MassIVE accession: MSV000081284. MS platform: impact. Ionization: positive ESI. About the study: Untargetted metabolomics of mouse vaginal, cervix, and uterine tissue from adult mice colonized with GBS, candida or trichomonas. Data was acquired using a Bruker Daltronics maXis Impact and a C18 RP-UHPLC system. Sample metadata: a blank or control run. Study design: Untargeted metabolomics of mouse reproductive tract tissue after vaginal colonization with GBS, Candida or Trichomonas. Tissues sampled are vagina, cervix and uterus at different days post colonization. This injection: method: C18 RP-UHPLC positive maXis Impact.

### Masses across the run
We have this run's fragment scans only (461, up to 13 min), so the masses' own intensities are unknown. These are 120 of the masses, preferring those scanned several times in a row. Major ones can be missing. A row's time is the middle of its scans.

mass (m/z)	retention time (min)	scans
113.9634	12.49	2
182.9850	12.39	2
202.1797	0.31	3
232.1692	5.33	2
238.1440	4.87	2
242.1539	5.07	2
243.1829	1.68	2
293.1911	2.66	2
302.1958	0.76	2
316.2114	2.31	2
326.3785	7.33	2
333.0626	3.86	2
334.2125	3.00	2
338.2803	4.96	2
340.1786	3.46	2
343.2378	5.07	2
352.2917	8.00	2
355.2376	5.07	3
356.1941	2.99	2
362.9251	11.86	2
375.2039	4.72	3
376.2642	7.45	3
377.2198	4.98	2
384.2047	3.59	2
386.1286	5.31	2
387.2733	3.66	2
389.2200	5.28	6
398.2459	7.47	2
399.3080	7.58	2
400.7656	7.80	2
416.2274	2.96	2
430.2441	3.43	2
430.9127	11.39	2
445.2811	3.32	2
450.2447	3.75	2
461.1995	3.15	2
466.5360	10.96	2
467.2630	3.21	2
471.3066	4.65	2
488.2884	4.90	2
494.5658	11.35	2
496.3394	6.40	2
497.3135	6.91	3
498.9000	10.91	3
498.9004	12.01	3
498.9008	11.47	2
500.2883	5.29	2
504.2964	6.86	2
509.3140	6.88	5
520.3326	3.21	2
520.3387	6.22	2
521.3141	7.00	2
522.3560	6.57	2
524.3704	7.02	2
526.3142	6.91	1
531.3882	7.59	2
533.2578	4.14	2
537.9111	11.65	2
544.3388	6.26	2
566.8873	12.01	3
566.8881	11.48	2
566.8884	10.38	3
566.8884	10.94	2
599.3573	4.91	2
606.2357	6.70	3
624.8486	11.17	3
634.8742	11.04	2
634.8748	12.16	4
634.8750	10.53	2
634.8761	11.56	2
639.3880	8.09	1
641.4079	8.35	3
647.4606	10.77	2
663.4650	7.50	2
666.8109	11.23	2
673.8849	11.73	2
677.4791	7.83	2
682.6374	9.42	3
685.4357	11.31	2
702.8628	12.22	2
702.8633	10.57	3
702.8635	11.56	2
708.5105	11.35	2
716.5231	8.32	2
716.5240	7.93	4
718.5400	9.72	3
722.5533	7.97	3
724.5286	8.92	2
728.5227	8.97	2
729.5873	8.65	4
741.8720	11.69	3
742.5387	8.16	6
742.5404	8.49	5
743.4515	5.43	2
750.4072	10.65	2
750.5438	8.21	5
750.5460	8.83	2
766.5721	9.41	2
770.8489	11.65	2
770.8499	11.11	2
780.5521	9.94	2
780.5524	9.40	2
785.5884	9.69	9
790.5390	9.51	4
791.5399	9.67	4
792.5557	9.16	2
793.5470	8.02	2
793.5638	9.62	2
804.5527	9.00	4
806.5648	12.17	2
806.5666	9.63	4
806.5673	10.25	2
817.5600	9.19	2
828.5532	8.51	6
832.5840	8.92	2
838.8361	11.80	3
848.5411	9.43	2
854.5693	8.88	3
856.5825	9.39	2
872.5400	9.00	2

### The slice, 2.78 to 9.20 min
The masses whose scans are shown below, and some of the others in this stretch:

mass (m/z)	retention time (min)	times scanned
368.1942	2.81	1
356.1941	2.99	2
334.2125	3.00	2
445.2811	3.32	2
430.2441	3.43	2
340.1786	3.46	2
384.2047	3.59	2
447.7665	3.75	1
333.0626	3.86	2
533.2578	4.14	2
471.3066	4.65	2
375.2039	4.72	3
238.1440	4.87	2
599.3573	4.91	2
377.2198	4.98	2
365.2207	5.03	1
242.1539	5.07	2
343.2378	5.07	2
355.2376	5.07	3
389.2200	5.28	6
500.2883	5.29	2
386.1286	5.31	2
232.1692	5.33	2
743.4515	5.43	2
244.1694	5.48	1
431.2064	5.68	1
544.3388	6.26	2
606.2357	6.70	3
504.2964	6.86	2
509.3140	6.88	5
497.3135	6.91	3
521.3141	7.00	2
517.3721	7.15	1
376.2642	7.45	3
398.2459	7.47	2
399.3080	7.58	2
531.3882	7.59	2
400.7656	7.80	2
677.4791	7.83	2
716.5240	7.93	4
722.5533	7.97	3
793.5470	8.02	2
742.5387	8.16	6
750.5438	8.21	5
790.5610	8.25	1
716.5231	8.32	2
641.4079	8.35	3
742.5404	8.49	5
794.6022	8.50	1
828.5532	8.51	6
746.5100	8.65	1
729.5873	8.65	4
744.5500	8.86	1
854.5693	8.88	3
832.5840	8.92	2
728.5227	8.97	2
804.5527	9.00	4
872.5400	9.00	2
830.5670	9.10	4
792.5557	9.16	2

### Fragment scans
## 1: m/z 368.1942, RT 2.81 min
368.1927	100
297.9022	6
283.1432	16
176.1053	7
Ion formula probably C19H27N3NaO3+.
Annotated peaks: m/z 368.1927 precursor; m/z 283.1432 C17H19N2O2+; m/z 176.1053 C9H15NNaO+

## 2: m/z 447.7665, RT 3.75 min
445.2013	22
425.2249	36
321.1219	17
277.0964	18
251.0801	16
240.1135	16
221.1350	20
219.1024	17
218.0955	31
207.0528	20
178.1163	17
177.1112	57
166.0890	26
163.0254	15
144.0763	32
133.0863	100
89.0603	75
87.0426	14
By mass alone: 133.0863 C6H13O3+, 89.0603 C4H9O2+. Often a marker: 133.0863 (polyethylene glycol unit), 89.0603 (polyethylene glycol unit); isomers are possible.

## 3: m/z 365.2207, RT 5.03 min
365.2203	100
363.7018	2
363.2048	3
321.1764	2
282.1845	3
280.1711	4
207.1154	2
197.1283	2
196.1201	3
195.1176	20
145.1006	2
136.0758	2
By mass alone: 145.1006 C11H13+, 136.0758 C8H10NO+. Candidate ion formulas, none certain: C23H29N2O2+, score 0.15.

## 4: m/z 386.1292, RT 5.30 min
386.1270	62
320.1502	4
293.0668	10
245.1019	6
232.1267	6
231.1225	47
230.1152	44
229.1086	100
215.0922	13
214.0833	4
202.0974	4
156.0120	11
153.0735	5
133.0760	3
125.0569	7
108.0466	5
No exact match. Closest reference: Sulfapyrazole, Cc1cc(NS(=O)(=O)c2ccc(N)cc2)n(-c2ccccc2)n1 ([M+H]+ 329.1067), shifted by +57.0215 (+C2H3NO). Formula C18H19N5O3S, [M+H]+. The scaffold is a hypothesis.
Annotated peaks: m/z 386.1270 precursor; m/z 293.0668 C15H9N4O3+; m/z 231.1225 C12H15N4O+; m/z 230.1152 C12H14N4O+•; m/z 229.1086 C12H13N4O+; m/z 215.0922 C11H11N4O+; m/z 202.0974 C11H12N3O+; m/z 156.0120 C6H6NO2S+; m/z 133.0760 C8H9N2+

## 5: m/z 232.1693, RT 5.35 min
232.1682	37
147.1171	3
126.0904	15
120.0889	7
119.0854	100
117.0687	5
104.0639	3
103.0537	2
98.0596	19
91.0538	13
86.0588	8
Likely formula C15H21NO ([M+H]+, ion C15H22NO+).
Annotated peaks: m/z 232.1682 precursor; m/z 126.0904 C7H12NO+; m/z 119.0854 C9H11+; m/z 117.0687 C9H9+; m/z 98.0596 C5H8NO+; m/z 91.0538 C7H7+; m/z 86.0588 C4H8NO+

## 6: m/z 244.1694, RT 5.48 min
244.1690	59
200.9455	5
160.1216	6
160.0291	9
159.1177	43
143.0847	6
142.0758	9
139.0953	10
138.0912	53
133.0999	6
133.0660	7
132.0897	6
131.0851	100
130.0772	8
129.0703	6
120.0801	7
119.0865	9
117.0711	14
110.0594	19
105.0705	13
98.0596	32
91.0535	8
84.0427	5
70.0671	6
Composition C16H22NO+; not identified further.
Annotated peaks: m/z 244.1690 precursor; m/z 143.0847 C11H11+; m/z 138.0912 C8H12NO+; m/z 131.0851 C10H11+; m/z 129.0703 C10H9+; m/z 120.0801 C8H10N+; m/z 110.0594 C6H8NO+; m/z 105.0705 C8H9+; m/z 98.0596 C5H8NO+; m/z 91.0535 C7H7+

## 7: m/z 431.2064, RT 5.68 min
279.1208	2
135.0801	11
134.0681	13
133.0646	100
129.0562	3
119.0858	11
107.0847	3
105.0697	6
Likely formula C24H30O7 ([M+H]+, ion C24H31O7+).
Annotated peaks: m/z 135.0801 C9H11O+; m/z 133.0646 C9H9O+; m/z 119.0858 C9H11+; m/z 105.0697 C8H9+

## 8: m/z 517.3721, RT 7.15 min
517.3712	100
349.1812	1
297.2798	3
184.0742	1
Ion formula probably C26H54NaO8+. Another ion of the same compound would help confirm this.
Annotated peaks: m/z 517.3712 precursor; m/z 349.1812 C14H30NaO8+; m/z 297.2798 C19H37O2+

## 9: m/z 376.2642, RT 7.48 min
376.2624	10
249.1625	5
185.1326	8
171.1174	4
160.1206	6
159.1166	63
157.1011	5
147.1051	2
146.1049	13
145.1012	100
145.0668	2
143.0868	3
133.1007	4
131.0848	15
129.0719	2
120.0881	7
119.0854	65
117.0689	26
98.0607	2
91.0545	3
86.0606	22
Likely formula C26H33NO ([M+H]+, ion C26H34NO+).
Annotated peaks: m/z 376.2624 precursor; m/z 249.1625 C19H21+; m/z 185.1326 C14H17+; m/z 171.1174 C13H15+; m/z 159.1166 C12H15+; m/z 157.1011 C12H13+; m/z 145.1012 C11H13+; m/z 133.1007 C10H13+; m/z 131.0848 C10H11+; m/z 119.0854 C9H11+; m/z 117.0689 C9H9+; m/z 86.0606 C4H8NO+

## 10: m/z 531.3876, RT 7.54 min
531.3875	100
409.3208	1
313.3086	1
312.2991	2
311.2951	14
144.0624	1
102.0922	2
Ion formula probably C27H56NaO8+. Another ion of the same compound would help confirm this.
Annotated peaks: m/z 531.3875 precursor; m/z 311.2951 C20H39O2+

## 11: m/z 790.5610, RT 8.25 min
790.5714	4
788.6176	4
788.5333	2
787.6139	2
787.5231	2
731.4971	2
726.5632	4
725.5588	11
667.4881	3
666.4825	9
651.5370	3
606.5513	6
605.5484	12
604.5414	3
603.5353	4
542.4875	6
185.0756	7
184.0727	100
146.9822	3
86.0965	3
Likely formula C42H80NO10P ([M+H]+, ion C42H81NO10P+). This scan alone may not settle the call.
Annotated peaks: m/z 605.5484 C39H73O4+; m/z 184.0727 C5H15NO4P+

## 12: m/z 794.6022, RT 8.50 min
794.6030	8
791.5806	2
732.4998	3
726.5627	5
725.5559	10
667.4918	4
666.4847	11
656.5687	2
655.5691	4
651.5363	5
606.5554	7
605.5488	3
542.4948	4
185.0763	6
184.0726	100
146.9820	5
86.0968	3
Probably PC O-38:5, C46H84NO7P, as [M+H]+.
Annotated peaks: m/z 794.6030 precursor; m/z 666.4847 C38H69NO6P+; m/z 651.5363 C43H71O4+; m/z 606.5554 C35H77NO4P+; m/z 542.4948 C36H64NO2+; m/z 184.0726 C5H15NO4P+

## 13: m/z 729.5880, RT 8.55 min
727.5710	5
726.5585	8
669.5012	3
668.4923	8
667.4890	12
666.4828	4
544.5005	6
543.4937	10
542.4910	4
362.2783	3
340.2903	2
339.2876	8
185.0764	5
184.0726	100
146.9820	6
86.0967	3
Tentatively the lipid SM 36:2;O2 (C41H81N2O6P, [M+H]+).
Annotated peaks: m/z 339.2876 C21H39O3+; m/z 184.0726 C5H15NO4P+

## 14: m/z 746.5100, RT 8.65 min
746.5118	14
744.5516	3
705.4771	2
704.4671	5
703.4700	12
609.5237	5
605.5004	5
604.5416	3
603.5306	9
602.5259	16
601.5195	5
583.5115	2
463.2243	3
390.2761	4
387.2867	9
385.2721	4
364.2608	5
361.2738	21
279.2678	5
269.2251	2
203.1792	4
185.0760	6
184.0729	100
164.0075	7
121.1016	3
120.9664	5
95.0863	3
Ion formula probably C41H74NNaO7P+.
Annotated peaks: m/z 746.5118 precursor; m/z 703.4700 C39H69NaO7P+ (loss of C2H5N); m/z 605.5004 C36H71NaO3P+; m/z 361.2738 C23H37O3+; m/z 279.2678 C19H35O+; m/z 164.0075 C2H8NNaO4P+

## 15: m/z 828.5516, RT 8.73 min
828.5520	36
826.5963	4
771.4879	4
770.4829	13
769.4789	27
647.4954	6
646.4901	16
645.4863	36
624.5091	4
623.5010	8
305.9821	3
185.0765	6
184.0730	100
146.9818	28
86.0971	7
Ion formula probably C46H80NNaO8P+.
Annotated peaks: m/z 828.5520 precursor; m/z 769.4789 C43H71NaO8P+ (loss of C3H9N); m/z 146.9818 C2H5NaO4P+; m/z 86.0971 C5H12N+

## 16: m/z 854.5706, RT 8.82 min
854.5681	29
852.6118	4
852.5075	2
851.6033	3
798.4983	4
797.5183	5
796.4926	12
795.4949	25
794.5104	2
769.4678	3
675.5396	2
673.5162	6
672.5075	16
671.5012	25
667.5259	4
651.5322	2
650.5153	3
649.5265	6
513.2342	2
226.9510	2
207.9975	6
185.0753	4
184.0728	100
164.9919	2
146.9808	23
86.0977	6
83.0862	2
Composition C48H82NNaO8P+; not identified further.
Annotated peaks: m/z 854.5681 precursor; m/z 796.4926 C44H72NNaO8P+ (loss of C4H10); m/z 795.4949 C45H73NaO8P+ (loss of C3H9N); m/z 207.9975 C3H8NNaO6P+; m/z 146.9808 C2H5NaO4P+

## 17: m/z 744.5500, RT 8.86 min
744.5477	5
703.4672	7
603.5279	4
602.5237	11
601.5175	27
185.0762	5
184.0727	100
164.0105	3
Composition C41H79NO8P+; not identified further.
Annotated peaks: m/z 744.5477 precursor; m/z 601.5175 C39H69O4+; m/z 184.0727 C5H15NO4P+

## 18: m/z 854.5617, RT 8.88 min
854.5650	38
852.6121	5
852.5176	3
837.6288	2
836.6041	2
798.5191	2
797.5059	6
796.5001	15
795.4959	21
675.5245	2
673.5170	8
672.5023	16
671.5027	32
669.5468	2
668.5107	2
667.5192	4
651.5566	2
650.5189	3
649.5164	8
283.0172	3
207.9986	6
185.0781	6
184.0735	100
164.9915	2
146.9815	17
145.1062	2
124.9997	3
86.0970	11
Composition C48H82NNaO8P+; not identified further.
Annotated peaks: m/z 854.5650 precursor; m/z 796.5001 C45H74NaO8P+•; m/z 795.4959 C45H73NaO8P+ (loss of C3H9N); m/z 207.9986 C3H8NNaO6P+; m/z 146.9815 C2H5NaO4P+; m/z 86.0970 C5H12N+

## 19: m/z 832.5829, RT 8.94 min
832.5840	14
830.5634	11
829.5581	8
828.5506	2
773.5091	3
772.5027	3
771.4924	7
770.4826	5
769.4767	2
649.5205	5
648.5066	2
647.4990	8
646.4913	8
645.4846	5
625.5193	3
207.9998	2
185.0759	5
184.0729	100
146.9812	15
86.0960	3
Likely formula C48H82NO8P ([M+H]+, ion C48H83NO8P+).
Annotated peaks: m/z 832.5840 precursor; m/z 645.4846 C36H70O7P+; m/z 184.0729 C5H15NO4P+

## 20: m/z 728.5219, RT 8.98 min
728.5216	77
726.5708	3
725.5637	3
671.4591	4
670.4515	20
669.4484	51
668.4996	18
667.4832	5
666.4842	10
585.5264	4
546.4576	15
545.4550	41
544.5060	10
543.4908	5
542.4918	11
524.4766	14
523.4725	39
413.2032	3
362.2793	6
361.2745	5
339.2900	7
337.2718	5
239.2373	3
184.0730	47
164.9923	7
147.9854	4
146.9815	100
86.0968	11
Likely formula C38H76NO8P ([M+Na]+, ion C38H76NNaO8P+).
Annotated peaks: m/z 728.5216 precursor; m/z 669.4484 C35H67NaO8P+ (loss of C3H9N); m/z 543.4908 C33H68O3P+; m/z 523.4725 C33H63O4+; m/z 361.2745 C23H37O3+; m/z 339.2900 C21H39O3+; m/z 164.9923 C2H7NaO5P+; m/z 146.9815 C2H5NaO4P+; m/z 86.0968 C5H12N+

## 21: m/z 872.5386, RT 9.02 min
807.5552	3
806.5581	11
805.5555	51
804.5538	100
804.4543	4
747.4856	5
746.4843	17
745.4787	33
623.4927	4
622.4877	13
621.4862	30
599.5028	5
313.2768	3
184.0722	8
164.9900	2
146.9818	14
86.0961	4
Ion formula probably C47H80NNaO10P+. Another ion of the same compound would help confirm this.
Annotated peaks: m/z 805.5555 C46H80NO8P+•; m/z 146.9818 C2H5NaO4P+

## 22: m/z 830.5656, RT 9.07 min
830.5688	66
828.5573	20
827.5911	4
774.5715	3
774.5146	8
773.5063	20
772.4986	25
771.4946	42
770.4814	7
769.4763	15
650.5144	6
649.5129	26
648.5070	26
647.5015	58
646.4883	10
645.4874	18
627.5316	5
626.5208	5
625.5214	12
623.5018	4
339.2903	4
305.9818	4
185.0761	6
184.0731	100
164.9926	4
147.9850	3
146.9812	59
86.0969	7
Composition C46H82NNaO8P+; not identified further. Class: Glycerophospholipids.
Annotated peaks: m/z 830.5688 precursor; m/z 773.5063 C43H75NaO8P+ (loss of C3H7N); m/z 772.4986 C43H74NaO8P+•; m/z 771.4946 C43H73NaO8P+ (loss of C3H9N); m/z 626.5208 C35H74NNaO4P+; m/z 339.2903 C21H39O3+; m/z 164.9926 C2H7NaO5P+; m/z 146.9812 C2H5NaO4P+; m/z 86.0969 C5H12N+

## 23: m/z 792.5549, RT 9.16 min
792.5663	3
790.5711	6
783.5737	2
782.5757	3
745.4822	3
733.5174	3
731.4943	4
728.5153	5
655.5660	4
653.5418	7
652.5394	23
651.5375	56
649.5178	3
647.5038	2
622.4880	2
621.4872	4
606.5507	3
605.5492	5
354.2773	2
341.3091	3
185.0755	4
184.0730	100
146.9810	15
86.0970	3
Ion formula probably C45H79NO8P+. This scan alone may not settle the call.
Annotated peaks: m/z 655.5660 C43H75O4+; m/z 651.5375 C43H71O4+; m/z 605.5492 C39H73O4+; m/z 184.0730 C5H15NO4P+

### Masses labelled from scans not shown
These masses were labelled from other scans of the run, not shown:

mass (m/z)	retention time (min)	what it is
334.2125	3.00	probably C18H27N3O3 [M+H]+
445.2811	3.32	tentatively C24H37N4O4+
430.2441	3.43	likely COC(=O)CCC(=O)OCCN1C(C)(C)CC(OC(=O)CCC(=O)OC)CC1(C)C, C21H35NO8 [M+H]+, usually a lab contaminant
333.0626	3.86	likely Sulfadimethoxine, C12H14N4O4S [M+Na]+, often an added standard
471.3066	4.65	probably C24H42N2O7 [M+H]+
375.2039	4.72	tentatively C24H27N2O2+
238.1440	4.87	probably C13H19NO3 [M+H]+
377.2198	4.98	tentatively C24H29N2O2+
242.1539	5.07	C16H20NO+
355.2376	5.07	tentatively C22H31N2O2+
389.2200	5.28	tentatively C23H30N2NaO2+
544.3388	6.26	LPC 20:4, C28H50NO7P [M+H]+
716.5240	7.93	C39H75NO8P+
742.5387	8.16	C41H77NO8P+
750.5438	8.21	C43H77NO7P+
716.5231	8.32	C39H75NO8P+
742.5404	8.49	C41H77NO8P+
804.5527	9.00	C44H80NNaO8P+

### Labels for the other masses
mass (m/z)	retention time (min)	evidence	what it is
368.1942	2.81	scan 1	tentatively C19H27N3NaO3+
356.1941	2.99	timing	probably [M+Na]+ of the molecule that gives 334.2125 (C18H27N3O3)
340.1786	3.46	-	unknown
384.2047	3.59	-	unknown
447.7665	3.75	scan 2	unknown
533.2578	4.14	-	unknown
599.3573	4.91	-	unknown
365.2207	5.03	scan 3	unknown
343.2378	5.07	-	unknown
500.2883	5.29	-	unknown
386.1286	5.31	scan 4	probably C18H19N5O3S [M+H]+
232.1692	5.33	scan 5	probably C15H21NO [M+H]+
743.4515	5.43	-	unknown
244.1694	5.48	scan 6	C16H22NO+
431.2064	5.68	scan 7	probably C24H30O7 [M+H]+
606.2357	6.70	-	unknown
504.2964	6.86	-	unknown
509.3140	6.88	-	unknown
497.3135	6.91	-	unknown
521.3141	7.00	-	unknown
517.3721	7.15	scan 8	tentatively C26H54NaO8+
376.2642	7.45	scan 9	probably C26H33NO [M+H]+
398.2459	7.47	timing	probably [M+Na]+ of the molecule that gives 376.2642 (C26H33NO)
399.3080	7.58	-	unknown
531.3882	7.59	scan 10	tentatively C27H56NaO8+
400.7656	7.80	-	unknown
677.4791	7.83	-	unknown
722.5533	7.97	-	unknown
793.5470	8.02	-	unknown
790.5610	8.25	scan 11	probably C42H80NO10P [M+H]+
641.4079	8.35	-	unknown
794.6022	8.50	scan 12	likely PC O-38:5, C46H84NO7P [M+H]+
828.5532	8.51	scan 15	tentatively C46H80NNaO8P+
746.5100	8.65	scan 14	tentatively C41H74NNaO7P+
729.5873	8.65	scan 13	tentatively SM 36:2;O2, C41H81N2O6P [M+H]+
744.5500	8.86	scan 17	C41H79NO8P+
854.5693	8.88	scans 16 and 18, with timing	probably [M+Na]+ of the molecule that gives 832.5840 (C48H82NO8P)
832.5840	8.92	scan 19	probably C48H82NO8P [M+H]+
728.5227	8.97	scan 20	probably C38H76NO8P [M+Na]+
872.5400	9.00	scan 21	tentatively C47H80NNaO10P+
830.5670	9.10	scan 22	C46H82NNaO8P+
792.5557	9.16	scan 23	tentatively C45H79NO8P+

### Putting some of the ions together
- At 3.00 min, 2 masses probably come from one molecule, C18H27N3O3: 334.2125 [M+H]+ and 356.1941 [M+Na]+.
- At 7.45 min, 2 masses probably come from one molecule, C26H33NO: 376.2642 [M+H]+ and 398.2459 [M+Na]+.
- At 8.92 min, 2 masses probably come from one molecule, C48H82NO8P: 832.5840 [M+H]+ and 854.5693 [M+Na]+.